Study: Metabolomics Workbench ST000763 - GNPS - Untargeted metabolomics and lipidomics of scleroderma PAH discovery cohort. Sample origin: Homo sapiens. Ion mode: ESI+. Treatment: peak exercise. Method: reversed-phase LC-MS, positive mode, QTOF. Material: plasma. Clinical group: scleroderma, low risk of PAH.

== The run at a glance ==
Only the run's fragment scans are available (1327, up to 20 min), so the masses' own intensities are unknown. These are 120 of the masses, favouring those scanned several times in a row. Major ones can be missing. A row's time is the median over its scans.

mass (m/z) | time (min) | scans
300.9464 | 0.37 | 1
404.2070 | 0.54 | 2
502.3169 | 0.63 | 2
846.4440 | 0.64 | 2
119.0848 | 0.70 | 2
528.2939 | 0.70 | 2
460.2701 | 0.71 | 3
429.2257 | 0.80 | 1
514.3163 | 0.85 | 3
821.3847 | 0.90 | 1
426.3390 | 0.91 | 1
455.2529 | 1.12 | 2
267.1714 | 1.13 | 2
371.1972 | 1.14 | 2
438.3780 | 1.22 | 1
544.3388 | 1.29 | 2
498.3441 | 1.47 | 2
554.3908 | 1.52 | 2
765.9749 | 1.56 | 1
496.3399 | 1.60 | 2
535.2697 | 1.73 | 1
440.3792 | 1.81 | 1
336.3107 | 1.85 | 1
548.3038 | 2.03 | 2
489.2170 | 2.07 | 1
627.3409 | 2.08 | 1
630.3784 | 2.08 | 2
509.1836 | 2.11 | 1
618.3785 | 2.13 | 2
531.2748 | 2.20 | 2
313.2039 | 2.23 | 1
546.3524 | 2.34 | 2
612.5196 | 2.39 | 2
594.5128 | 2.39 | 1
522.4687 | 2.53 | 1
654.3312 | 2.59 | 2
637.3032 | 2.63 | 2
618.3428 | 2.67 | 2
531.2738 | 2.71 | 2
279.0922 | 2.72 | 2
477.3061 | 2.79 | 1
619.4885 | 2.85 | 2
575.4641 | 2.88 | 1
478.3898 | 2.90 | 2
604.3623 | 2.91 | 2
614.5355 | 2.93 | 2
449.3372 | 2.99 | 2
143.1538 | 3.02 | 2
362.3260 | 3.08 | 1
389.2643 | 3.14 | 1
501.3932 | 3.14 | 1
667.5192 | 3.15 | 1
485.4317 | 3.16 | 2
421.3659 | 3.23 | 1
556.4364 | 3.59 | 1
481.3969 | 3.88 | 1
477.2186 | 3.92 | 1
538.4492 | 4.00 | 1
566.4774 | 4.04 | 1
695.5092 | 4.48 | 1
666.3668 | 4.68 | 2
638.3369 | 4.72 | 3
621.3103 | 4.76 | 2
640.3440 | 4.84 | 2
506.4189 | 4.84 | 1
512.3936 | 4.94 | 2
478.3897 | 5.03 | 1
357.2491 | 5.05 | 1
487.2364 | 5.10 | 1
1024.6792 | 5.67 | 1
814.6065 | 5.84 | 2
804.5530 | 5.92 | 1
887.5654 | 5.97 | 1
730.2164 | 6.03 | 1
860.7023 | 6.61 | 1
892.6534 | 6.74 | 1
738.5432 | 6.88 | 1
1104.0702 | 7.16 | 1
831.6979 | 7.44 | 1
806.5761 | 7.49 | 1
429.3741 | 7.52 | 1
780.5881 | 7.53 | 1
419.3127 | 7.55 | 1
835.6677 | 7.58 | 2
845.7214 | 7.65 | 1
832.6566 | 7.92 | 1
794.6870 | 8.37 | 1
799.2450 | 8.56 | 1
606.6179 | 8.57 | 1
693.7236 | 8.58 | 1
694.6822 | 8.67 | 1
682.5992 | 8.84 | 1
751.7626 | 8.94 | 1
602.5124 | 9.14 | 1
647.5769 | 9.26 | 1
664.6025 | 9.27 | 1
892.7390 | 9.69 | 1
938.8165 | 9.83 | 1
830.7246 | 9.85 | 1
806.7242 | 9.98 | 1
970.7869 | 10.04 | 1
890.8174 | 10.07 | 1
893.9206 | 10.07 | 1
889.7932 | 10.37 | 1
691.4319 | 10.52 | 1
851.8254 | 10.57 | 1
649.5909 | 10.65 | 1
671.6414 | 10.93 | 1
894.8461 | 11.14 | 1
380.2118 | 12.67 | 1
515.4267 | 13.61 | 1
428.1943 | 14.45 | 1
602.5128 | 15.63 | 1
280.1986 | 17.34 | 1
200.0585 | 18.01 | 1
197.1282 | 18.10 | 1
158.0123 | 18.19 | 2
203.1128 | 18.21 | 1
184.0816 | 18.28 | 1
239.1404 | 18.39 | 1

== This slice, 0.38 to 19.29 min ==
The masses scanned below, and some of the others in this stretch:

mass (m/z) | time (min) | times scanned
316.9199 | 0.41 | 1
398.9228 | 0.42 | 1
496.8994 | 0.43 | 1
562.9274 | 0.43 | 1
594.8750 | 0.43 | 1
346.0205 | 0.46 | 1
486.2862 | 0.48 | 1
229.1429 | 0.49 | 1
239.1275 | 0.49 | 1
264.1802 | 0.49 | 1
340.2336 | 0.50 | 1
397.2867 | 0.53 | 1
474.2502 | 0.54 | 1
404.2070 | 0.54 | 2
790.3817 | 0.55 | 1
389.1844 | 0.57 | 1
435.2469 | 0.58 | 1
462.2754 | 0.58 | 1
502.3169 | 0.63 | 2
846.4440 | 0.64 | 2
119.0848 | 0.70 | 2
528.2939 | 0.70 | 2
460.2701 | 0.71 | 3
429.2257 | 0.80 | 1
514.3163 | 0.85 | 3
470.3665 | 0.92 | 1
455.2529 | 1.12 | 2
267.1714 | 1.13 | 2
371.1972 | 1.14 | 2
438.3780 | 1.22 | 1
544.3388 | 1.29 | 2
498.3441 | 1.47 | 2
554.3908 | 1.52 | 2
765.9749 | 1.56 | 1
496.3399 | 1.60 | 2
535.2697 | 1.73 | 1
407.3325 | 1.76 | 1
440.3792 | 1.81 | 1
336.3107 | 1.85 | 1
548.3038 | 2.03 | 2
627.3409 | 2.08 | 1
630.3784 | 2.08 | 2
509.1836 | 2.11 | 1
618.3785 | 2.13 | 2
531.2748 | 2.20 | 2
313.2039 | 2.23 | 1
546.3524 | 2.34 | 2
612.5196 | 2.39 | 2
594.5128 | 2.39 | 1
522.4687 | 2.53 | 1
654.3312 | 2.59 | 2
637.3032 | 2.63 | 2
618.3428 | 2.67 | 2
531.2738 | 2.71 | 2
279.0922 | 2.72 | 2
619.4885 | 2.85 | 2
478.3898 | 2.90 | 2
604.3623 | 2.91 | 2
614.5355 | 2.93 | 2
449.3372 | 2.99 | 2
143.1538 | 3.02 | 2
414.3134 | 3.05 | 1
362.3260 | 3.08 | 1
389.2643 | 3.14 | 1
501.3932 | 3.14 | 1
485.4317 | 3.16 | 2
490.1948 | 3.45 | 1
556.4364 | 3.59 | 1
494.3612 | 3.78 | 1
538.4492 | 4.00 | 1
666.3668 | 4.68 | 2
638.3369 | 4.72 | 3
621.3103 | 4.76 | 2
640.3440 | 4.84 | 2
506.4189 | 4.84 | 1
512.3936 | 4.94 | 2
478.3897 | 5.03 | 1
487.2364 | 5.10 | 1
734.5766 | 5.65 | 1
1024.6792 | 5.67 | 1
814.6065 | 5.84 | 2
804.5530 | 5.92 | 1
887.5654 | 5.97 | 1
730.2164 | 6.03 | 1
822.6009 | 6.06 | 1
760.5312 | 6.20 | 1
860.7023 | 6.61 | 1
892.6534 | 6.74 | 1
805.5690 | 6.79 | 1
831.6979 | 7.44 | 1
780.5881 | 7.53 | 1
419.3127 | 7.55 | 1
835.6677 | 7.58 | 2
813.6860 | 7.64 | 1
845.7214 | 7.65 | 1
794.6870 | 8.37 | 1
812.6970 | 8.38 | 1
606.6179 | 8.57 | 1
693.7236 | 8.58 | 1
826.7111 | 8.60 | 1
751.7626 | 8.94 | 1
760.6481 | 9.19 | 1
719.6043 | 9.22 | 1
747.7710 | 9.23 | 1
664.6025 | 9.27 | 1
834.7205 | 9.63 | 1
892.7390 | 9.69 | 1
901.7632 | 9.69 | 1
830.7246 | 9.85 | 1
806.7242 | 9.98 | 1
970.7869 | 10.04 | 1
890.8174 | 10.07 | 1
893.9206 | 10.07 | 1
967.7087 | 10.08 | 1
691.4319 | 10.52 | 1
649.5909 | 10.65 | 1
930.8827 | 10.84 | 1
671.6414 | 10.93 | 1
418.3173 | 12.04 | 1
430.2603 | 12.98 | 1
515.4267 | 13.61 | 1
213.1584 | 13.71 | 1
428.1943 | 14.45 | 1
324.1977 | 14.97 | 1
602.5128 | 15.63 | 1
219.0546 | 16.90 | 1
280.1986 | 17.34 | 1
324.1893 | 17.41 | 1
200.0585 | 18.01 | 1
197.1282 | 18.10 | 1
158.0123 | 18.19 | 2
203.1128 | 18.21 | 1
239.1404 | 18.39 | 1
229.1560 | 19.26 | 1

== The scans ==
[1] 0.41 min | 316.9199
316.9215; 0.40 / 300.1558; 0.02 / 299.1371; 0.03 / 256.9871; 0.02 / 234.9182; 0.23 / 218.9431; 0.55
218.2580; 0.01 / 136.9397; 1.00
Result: Reads as salt cluster ion (C4H9O8PNaK2+). (p = 0.97)

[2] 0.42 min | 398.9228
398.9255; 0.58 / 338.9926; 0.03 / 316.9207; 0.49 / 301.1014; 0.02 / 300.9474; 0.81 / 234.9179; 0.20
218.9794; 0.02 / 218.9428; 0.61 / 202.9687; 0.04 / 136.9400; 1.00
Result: Reads as inorganic or metal-containing ion. (p = 0.80)

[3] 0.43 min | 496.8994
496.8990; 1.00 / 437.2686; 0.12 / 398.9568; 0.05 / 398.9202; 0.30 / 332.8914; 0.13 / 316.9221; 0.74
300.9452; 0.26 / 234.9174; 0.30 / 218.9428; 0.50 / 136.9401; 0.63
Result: Reads as inorganic or metal-containing ion. (p = 0.80)

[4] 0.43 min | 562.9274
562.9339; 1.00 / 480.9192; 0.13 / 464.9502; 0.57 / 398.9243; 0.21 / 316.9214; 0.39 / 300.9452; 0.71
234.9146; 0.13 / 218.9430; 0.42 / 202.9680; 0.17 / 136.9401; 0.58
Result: Reads as inorganic or metal-containing ion. (p = 0.80)

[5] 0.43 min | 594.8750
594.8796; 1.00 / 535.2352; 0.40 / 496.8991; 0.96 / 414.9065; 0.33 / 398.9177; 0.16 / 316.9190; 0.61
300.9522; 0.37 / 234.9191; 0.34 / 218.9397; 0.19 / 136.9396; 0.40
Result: Reads as inorganic or metal-containing ion. (p = 0.80)

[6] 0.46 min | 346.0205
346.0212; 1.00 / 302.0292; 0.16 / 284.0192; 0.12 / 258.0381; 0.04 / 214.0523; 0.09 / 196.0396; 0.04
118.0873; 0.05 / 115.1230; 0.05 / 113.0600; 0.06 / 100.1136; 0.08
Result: Reads as metal adduct ion. (p = 0.65)

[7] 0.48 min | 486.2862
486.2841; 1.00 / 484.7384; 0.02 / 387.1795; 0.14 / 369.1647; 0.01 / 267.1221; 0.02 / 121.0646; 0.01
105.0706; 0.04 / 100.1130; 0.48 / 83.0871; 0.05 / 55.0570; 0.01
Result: Low-mass fragments fit 105.0706 C8H9+, 100.1130 C6H14N+. Candidate ion formulas, none certain: C28H40NO6+ 0.33.

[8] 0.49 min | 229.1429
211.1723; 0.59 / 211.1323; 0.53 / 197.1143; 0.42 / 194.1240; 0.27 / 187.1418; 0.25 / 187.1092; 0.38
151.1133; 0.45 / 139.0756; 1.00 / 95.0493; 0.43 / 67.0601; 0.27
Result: Precursor loses H2O to 211.1323.

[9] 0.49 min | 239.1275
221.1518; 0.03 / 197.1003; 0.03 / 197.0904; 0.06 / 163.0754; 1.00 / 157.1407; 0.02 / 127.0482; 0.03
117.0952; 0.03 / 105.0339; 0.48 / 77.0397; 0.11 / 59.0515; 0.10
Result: Candidate ion formulas, none certain: C13H19O4+ 0.37.

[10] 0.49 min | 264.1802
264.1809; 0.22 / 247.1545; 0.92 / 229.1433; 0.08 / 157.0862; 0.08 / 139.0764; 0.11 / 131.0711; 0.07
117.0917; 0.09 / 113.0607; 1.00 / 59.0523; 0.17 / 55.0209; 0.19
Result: C12H26NO5+; most likely C12H22O5 as [M+NH4]+. No structure assigned. (p = 0.74).
Annotated peaks: 113.0607: C6H9O2+; 117.0917: C6H13O2+ (loss of C6H13NO3); 131.0711: C6H11O3+ (loss of C6H15NO2); 139.0764: C8H11O2+; 229.1433: C12H21O4+ (loss of H2O + NH3); 247.1545: C12H23O5+ (loss of NH3); 264.1809: precursor

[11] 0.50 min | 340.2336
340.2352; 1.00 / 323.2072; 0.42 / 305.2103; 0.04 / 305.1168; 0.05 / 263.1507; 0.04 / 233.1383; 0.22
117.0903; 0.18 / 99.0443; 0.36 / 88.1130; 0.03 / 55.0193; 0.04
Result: C15H34NO7+; most likely C15H30O7 as [M+NH4]+. No structure assigned. (p = 0.87). Class: Carboxylic acids and derivatives.
Annotated peaks: 99.0443: C5H7O2+; 117.0903: C6H13O2+; 263.1507: C12H23O6+; 323.2072: C15H31O7+ (loss of NH3); 340.2352: precursor
Structure candidates for C15H30O7 [M+NH4]+, most likely first: 0.20 CCOCCOCCOCCC(=O)OCCOCCOCC (in silico); 0.80 none of these

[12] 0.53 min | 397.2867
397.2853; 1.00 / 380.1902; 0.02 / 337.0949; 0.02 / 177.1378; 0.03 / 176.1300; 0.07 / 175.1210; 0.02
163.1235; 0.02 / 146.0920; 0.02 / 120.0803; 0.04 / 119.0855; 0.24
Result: Low-mass fragments fit 163.1235 C10H15N2+, 146.0920 C5H12N3O2+, 120.0803 C8H10N+, 119.0855 C9H11+. Commonly read as 120.0803 (phenylalanine immonium), though other structures fit.

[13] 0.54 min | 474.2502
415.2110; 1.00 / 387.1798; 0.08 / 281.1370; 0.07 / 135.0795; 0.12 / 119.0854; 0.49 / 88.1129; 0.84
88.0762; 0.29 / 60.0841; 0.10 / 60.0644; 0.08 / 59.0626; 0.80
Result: Ion formula probably C27H32N5O3+. (p = 0.75).
Annotated peaks: 88.0762: C4H10NO+; 88.1129: C5H14N+; 119.0854: C9H11+; 135.0795: C7H9N3+•; 387.1798: C23H23N4O2+ (loss of C4H9NO); 415.2110: C25H27N4O2+ (loss of C2H5NO)

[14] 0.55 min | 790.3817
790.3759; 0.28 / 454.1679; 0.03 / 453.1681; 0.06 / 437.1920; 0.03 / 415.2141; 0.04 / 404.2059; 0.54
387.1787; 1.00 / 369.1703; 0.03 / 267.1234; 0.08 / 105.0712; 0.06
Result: Ion formula probably C44H56NO12+. Another ion of the same compound would help confirm this. (p = 0.59).
Annotated peaks: 267.1234: C14H19O5+; 387.1787: C22H27O6+; 404.2059: C22H30NO6+; 453.1681: C29H25O5+; 790.3759: precursor

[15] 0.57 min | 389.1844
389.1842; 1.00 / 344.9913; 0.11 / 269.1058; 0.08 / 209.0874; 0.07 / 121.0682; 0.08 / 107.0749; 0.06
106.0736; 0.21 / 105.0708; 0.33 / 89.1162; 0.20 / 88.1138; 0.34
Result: Low-mass fragments fit 105.0708 C8H9+.

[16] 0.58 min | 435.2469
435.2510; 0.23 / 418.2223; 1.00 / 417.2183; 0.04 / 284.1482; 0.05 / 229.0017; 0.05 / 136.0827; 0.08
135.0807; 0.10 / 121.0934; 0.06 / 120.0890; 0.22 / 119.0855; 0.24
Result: Precursor loses NH3 to 418.2223. Low-mass fragments fit 135.0807 C9H11O+, 119.0855 C9H11+.

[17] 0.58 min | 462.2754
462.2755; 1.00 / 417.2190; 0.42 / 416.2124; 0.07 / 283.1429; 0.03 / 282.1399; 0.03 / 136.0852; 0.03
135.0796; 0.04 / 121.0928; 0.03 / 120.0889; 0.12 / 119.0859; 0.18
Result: Ion formula probably C28H36N3O3+. This scan alone may not settle the call. (p = 0.59).
Annotated peaks: 119.0859: C9H11+; 283.1429: C17H19N2O2+ (loss of C11H17NO); 417.2190: C26H29N2O3+ (loss of C2H7N); 462.2755: precursor

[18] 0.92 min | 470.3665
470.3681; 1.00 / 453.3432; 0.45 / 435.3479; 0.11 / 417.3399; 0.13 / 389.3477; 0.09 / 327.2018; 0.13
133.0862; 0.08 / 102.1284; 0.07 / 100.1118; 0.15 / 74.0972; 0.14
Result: Composition C23H52NO8+; not identified further. (p = 0.98). Class: Organooxygen compounds.
Annotated peaks: 133.0862: C6H13O3+; 327.2018: C14H31O8+ (loss of C9H21N); 453.3432: C23H49O8+ (loss of NH3); 470.3681: precursor

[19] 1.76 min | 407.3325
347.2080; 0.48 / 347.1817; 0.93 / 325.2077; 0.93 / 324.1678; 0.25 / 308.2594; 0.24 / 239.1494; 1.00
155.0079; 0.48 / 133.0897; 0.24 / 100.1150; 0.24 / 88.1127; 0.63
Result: Low-mass fragments fit 88.1127 C5H14N+.

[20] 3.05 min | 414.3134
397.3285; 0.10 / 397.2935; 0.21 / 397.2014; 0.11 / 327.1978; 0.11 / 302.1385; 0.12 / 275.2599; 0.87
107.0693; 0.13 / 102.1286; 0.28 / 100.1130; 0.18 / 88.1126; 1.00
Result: Low-mass fragments fit 102.1286 C6H16N+, 100.1130 C6H14N+, 88.1126 C5H14N+. Candidate ion formulas, none certain: C23H45NO3P+ 0.16; C30H40N+ 0.16.

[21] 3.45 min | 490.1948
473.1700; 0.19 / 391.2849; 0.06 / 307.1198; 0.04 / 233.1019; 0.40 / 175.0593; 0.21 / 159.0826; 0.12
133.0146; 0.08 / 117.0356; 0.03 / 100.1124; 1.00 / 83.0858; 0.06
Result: Precursor loses NH3 to 473.1700. Low-mass fragments fit 100.1124 C6H14N+, 83.0858 C6H11+.

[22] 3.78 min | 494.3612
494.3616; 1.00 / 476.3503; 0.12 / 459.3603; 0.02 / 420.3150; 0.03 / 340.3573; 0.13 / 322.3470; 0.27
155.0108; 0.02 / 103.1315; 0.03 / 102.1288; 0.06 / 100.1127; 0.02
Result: C25H52NO6P, [M+H]+: LPE O-20:1 or an isomer (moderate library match). Double-bond position and branching are not determined. Class: ether lysophosphatidylethanolamine.
Annotated peaks: 155.0108: C3H8O5P+; 322.3470: C22H44N+ (loss of C3H9O6P); 340.3573: C22H46NO+ (loss of C3H7O5P); 494.3616: precursor

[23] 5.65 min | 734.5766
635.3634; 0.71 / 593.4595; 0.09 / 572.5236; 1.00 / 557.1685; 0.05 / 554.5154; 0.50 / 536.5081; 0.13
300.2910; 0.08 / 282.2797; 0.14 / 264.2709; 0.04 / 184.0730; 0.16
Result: C40H80NO10+; most likely C40H79NO10 as [M+H]+. No structure assigned. (p = 0.96). Class: Sphingolipids.
Annotated peaks: 282.2797: C18H36NO+; 300.2910: C18H38NO2+; 554.5154: C34H68NO4+ (loss of C6H12O6); 572.5236: C34H70NO5+ (loss of C6H10O5)

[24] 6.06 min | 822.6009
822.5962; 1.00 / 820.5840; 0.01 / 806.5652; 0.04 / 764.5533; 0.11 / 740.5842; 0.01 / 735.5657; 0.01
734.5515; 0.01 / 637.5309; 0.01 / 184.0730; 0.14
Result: Formula only (level 4): ion C47H85NO8P+; adduct uncertain.
Annotated peaks: 184.0730: C5H15NO4P+; 734.5515: C43H77NO6P+ (loss of C4H8O2); 822.5962: precursor

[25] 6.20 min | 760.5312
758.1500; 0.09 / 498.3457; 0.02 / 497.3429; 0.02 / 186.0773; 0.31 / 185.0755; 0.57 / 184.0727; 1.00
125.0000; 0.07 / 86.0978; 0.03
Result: Level 3: PC O-36:8 | C44H74NO7P | [M+H]+.
Annotated peaks: 125.0000: C2H6O4P+; 184.0727: C5H15NO4P+

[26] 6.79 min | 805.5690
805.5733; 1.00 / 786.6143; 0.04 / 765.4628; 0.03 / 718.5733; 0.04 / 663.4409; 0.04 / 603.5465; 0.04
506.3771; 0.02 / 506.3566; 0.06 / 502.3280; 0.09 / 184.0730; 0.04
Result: Ion formula probably C42H82N2O10P+.

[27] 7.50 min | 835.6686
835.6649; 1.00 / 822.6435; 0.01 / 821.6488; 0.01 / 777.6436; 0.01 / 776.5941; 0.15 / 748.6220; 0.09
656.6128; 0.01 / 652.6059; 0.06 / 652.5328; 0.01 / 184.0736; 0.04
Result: A weak lead: SM 42:2;O2, C47H93N2O6P, [M+Na]+. (p = 0.67).
Annotated peaks: 776.5941: C44H84NNaO6P+ (loss of C3H9N); 821.6488: C46H91N2NaO6P+ (loss of CH2); 835.6649: precursor

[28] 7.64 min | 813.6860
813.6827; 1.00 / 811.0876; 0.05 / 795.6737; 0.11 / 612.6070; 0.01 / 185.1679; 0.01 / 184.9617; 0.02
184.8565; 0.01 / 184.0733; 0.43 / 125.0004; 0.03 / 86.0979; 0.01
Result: Appears at about the same time as scan 27, and together they fit one molecule, C47H93N2O6P, as [M+Na]+ there and [M+H]+ here. sphingomyelin; SM 42:2;O2; C47H93N2O6P; [M+H]+. Only the total of carbons and double bonds is known.
Annotated peaks: 125.0004: C2H6O4P+; 184.0733: C5H15NO4P+; 795.6737: C47H92N2O5P+ (loss of H2O); 813.6827: precursor

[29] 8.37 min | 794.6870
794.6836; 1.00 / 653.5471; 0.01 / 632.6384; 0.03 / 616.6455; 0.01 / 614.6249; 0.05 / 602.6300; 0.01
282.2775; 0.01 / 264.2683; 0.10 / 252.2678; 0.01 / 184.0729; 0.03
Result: C48H92NO7+; most likely C48H93NO8 as [M+H-H2O]+. No structure assigned. (p = 0.97). Class: Sphingolipids.
Annotated peaks: 252.2678: C17H34N+; 264.2683: C18H34N+; 614.6249: C42H80NO+ (loss of C6H12O6); 632.6384: C42H82NO2+ (loss of C6H10O5); 794.6836: precursor

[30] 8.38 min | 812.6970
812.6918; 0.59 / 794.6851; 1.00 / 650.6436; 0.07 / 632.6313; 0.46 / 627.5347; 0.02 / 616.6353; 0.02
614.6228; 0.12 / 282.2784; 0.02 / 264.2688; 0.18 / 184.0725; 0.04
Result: Comes out with scan 29, and the two masses fit one molecule, C48H93NO8, as [M+H-H2O]+ there and [M+H]+ here. [M+H]+ of C48H93NO8. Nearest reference: HexCer 18:1;O2/24:0; the fit is partial.
Annotated peaks: 264.2688: C18H34N+; 282.2784: C18H36NO+; 614.6228: C42H80NO+ (loss of C6H14O7); 632.6313: C42H82NO2+ (loss of C6H12O6); 794.6851: C48H92NO7+ (loss of H2O); 812.6918: precursor

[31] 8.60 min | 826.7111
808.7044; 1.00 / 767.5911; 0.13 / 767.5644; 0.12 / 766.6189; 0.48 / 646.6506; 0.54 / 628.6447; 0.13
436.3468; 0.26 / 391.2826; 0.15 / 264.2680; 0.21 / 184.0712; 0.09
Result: [M+H]+ of HexCer 43:1;O2, C49H95NO8. (p = 0.94).
Annotated peaks: 264.2680: C18H34N+; 391.2826: C24H39O4+; 646.6506: C43H84NO2+ (loss of C6H12O6); 808.7044: C49H94NO7+ (loss of H2O)

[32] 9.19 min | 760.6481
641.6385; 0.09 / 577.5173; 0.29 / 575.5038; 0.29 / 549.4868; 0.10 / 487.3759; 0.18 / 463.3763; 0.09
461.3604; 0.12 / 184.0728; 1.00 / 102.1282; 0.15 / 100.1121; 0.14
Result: The ion is best explained as C47H86NO6+.
Annotated peaks: 100.1121: C6H14N+; 102.1282: C6H16N+; 463.3763: C29H51O4+; 487.3759: C31H51O4+; 549.4868: C35H65O4+; 575.5038: C37H67O4+ (loss of C10H19NO2); 577.5173: C37H69O4+ (loss of C10H17NO2)

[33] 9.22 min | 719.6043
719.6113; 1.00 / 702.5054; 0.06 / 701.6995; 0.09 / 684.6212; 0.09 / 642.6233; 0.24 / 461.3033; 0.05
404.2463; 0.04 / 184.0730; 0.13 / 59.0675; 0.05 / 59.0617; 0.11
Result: Fragments are those of a sphingomyelin. Mass fits SM 35:0;O2, C40H83N2O6P, as [M+H]+.
Annotated peaks: 184.0730: C5H15NO4P+; 719.6113: precursor

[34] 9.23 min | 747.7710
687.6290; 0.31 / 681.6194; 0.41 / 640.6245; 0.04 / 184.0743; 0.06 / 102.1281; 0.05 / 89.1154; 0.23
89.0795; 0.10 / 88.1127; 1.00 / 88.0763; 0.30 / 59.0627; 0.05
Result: Low-mass fragments fit 88.1127 C5H14N+, 88.0763 C4H10NO+.

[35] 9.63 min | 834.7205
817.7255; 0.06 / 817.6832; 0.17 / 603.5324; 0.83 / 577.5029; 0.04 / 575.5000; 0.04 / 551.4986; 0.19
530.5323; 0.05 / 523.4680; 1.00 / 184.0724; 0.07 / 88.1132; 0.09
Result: Ion formula probably C51H96NO7+.

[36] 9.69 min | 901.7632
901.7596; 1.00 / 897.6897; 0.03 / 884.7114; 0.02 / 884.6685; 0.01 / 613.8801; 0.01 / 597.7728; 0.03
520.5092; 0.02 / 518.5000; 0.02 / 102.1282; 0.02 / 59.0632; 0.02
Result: Ion formula probably C55H101N2O7+. Another ion of the same compound would help confirm this.

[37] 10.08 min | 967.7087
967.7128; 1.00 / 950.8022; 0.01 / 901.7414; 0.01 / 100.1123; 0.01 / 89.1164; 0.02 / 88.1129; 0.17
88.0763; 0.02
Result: Low-mass fragments fit 100.1123 C6H14N+, 88.1129 C5H14N+, 88.0763 C4H10NO+.

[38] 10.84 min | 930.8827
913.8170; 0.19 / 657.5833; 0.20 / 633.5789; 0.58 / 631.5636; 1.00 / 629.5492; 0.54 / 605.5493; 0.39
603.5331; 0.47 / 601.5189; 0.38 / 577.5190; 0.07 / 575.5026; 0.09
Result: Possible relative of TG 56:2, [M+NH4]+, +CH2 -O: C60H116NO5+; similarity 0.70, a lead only.

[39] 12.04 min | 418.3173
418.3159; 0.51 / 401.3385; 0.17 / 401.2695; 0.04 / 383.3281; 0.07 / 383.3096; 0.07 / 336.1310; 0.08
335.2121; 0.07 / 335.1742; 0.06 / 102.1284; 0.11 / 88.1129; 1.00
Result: Low-mass fragments fit 102.1284 C6H16N+, 88.1129 C5H14N+. Candidate ion formulas, none certain: C22H44NO6+ 0.12.

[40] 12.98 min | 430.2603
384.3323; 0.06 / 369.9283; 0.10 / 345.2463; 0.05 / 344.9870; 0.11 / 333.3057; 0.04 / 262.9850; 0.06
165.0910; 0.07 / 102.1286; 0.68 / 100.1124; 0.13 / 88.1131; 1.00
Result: Low-mass fragments fit 102.1286 C6H16N+, 100.1124 C6H14N+, 88.1131 C5H14N+. Candidate ion formulas, none certain: C25H36NO5+ 0.32.

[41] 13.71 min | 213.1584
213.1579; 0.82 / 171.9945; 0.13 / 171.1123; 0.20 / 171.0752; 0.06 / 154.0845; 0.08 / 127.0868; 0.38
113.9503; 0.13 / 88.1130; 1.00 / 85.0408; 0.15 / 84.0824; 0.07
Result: Precursor loses C3H6 to 171.1123. Low-mass fragments fit 88.1130 C5H14N+.

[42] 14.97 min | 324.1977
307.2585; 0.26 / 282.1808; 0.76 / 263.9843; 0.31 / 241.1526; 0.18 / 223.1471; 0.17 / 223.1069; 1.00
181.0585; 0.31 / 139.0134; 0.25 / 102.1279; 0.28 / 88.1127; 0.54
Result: Low-mass fragments fit 102.1279 C6H16N+, 88.1127 C5H14N+.

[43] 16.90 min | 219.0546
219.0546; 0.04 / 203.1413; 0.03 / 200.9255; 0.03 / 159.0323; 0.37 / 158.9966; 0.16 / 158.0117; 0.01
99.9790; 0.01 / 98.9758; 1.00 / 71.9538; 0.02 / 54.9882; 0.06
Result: Reads as metal adduct ion. (p = 0.60)

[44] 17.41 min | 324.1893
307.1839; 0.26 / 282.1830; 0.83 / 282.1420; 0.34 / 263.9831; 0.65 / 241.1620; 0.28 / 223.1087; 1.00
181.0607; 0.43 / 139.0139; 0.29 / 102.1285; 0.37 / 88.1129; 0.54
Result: Precursor loses C3H6 to 282.1420. Low-mass fragments fit 102.1285 C6H16N+, 88.1129 C5H14N+.

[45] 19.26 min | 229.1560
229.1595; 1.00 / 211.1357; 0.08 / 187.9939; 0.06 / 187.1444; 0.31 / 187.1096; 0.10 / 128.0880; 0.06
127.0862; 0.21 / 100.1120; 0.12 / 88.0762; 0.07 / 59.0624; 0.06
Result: Precursor loses C3H6 to 187.1096. Low-mass fragments fit 100.1120 C6H14N+, 88.0762 C4H10NO+. Candidate ion formulas, none certain: C11H21N2O3+ 0.10.

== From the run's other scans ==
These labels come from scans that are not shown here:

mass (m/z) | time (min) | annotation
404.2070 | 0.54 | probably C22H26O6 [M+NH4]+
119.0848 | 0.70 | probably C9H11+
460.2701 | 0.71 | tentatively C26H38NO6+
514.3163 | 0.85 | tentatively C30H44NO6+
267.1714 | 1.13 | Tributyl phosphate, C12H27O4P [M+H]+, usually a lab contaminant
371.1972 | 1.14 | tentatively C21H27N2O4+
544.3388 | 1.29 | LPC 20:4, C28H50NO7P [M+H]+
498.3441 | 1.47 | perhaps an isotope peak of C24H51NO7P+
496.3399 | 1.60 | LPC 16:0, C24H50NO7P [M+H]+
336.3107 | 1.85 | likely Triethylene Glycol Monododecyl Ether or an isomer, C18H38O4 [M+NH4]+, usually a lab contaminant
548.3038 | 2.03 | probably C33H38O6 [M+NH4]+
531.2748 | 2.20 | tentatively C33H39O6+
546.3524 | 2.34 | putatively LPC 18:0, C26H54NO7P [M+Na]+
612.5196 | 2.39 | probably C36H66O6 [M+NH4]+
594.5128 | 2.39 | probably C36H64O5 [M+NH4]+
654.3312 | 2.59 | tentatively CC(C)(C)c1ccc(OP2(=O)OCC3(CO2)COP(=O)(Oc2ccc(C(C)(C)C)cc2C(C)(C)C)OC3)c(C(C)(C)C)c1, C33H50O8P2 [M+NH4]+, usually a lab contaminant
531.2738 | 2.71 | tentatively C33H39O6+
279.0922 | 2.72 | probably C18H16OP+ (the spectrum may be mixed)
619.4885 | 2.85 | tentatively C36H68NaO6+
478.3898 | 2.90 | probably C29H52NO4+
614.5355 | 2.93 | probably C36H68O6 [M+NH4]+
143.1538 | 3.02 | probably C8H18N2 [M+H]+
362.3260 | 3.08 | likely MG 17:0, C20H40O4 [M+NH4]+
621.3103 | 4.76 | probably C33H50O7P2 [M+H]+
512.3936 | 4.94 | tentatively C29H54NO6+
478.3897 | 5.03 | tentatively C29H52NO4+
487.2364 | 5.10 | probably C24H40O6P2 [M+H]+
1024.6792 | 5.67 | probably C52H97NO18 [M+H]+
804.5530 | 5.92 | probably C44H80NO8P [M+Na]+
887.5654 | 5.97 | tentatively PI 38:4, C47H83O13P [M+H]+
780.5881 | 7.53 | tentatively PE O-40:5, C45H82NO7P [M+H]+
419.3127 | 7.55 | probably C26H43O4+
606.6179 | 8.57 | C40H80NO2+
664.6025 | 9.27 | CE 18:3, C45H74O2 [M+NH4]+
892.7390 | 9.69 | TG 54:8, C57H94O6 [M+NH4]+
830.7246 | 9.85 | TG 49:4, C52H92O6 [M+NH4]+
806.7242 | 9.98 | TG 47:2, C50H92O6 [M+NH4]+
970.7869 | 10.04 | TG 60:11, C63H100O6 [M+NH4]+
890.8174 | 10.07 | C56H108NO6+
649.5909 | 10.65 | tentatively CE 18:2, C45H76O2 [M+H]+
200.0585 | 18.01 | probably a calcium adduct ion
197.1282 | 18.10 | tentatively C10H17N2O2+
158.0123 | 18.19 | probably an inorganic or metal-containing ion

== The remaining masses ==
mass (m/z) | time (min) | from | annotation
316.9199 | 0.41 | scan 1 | probably a salt cluster ion
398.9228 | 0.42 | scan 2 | probably an inorganic or metal-containing ion
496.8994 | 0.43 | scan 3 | probably an inorganic or metal-containing ion
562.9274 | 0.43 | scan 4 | probably an inorganic or metal-containing ion
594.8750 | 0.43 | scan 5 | probably an inorganic or metal-containing ion
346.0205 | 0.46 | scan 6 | probably a metal adduct ion
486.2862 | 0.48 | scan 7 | no label
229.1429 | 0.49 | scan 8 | no label
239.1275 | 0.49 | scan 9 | no label
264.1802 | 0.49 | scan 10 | probably C12H22O5 [M+NH4]+
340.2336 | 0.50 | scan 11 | probably C15H30O7 [M+NH4]+
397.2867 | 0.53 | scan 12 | no label
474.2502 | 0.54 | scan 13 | tentatively C27H32N5O3+
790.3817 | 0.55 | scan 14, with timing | probably [2M+NH4]+ of the molecule that gives 404.2070 (C22H26O6)
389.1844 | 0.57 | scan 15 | no label
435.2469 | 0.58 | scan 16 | no label
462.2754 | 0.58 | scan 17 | tentatively C28H36N3O3+
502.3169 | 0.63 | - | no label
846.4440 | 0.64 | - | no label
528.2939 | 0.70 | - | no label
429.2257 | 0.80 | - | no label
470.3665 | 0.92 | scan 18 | C23H52NO8+
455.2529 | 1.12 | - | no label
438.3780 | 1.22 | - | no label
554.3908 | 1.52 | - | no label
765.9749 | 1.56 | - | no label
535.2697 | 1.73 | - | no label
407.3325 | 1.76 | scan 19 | no label
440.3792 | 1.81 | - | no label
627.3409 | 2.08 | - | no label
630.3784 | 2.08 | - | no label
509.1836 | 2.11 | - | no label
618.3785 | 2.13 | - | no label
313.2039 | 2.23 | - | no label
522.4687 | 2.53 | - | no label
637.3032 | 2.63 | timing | probably [M+H]+ of the molecule that gives 654.3312 (C33H50O8P2), usually a lab contaminant
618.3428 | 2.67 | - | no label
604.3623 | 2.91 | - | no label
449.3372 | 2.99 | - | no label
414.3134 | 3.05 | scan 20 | no label
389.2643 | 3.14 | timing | probably [M+2Na-H]+ of the molecule that gives 362.3260 (likely MG 17:0)
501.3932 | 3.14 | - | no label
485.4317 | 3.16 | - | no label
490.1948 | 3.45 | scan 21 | no label
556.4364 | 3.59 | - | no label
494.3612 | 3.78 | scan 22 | tentatively LPE O-20:1 or an isomer, C25H52NO6P [M+H]+
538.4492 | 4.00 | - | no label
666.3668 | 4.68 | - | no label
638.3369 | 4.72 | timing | probably [M+NH4]+ of the molecule that gives 621.3103 (C33H50O7P2)
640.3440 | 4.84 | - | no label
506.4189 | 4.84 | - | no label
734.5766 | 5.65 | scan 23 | probably C40H79NO10 [M+H]+
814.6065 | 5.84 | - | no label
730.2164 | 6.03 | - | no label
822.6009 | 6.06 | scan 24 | C47H85NO8P+
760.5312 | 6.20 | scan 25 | PC O-36:8, C44H74NO7P [M+H]+
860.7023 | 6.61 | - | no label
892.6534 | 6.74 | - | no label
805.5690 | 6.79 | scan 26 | tentatively C42H82N2O10P+
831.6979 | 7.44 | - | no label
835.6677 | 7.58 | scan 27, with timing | probably [M+Na]+ of the molecule that gives 813.6860 (SM 42:2;O2)
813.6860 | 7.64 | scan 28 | SM 42:2;O2, C47H93N2O6P [M+H]+
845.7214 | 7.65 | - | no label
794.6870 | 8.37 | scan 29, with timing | probably [M+H-H2O]+ of the molecule that gives 812.6970 (tentatively HexCer 18:1;O2/24:0 or an isomer)
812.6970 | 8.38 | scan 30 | tentatively HexCer 18:1;O2/24:0 or an isomer, C48H93NO8 [M+H]+
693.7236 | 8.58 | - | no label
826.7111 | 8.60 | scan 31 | HexCer 43:1;O2, C49H95NO8 [M+H]+
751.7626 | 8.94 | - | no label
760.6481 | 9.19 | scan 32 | C47H86NO6+
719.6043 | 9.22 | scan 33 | SM 35:0;O2, C40H83N2O6P [M+H]+
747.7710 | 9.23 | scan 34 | no label
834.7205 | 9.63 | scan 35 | tentatively C51H96NO7+
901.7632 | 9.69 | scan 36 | tentatively C55H101N2O7+
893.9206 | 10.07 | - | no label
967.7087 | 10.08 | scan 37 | no label
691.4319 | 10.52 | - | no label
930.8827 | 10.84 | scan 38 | no label
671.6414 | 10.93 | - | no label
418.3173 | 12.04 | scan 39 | no label
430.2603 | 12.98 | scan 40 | no label
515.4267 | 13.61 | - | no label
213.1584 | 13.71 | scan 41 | no label
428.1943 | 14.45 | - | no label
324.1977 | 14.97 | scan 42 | no label
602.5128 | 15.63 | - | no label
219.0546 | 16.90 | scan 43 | probably a metal adduct ion
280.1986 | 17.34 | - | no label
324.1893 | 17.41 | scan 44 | no label
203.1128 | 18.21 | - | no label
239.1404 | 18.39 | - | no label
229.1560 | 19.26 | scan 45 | no label

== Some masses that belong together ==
- At 0.54 min, 2 masses probably come from one molecule, C22H26O6: 404.2070 [M+NH4]+ and 790.3817 [2M+NH4]+.
- At 2.59 min, 2 masses probably come from one molecule, tentatively CC(C)(C)c1ccc(OP2(=O)OCC3(CO2)COP(=O)(Oc2ccc(C(C)(C)C)cc2C(C)(C)C)OC3)c(C(C)(C)C)c1 (C33H50O8P2), usually a lab contaminant: 654.3312 [M+NH4]+ and 637.3032 [M+H]+.
- At 3.08 min, 2 masses probably come from one molecule, likely MG 17:0 (C20H40O4): 362.3260 [M+NH4]+ and 389.2643 [M+2Na-H]+.
- At 4.76 min, 2 masses probably come from one molecule, C33H50O7P2: 621.3103 [M+H]+ and 638.3369 [M+NH4]+.
- At 7.64 min, 2 masses probably come from one molecule, SM 42:2;O2 (C47H93N2O6P): 813.6860 [M+H]+ and 835.6677 [M+Na]+.
- At 8.38 min, 2 masses probably come from one molecule, tentatively HexCer 18:1;O2/24:0 or an isomer (C48H93NO8): 812.6970 [M+H]+ and 794.6870 [M+H-H2O]+.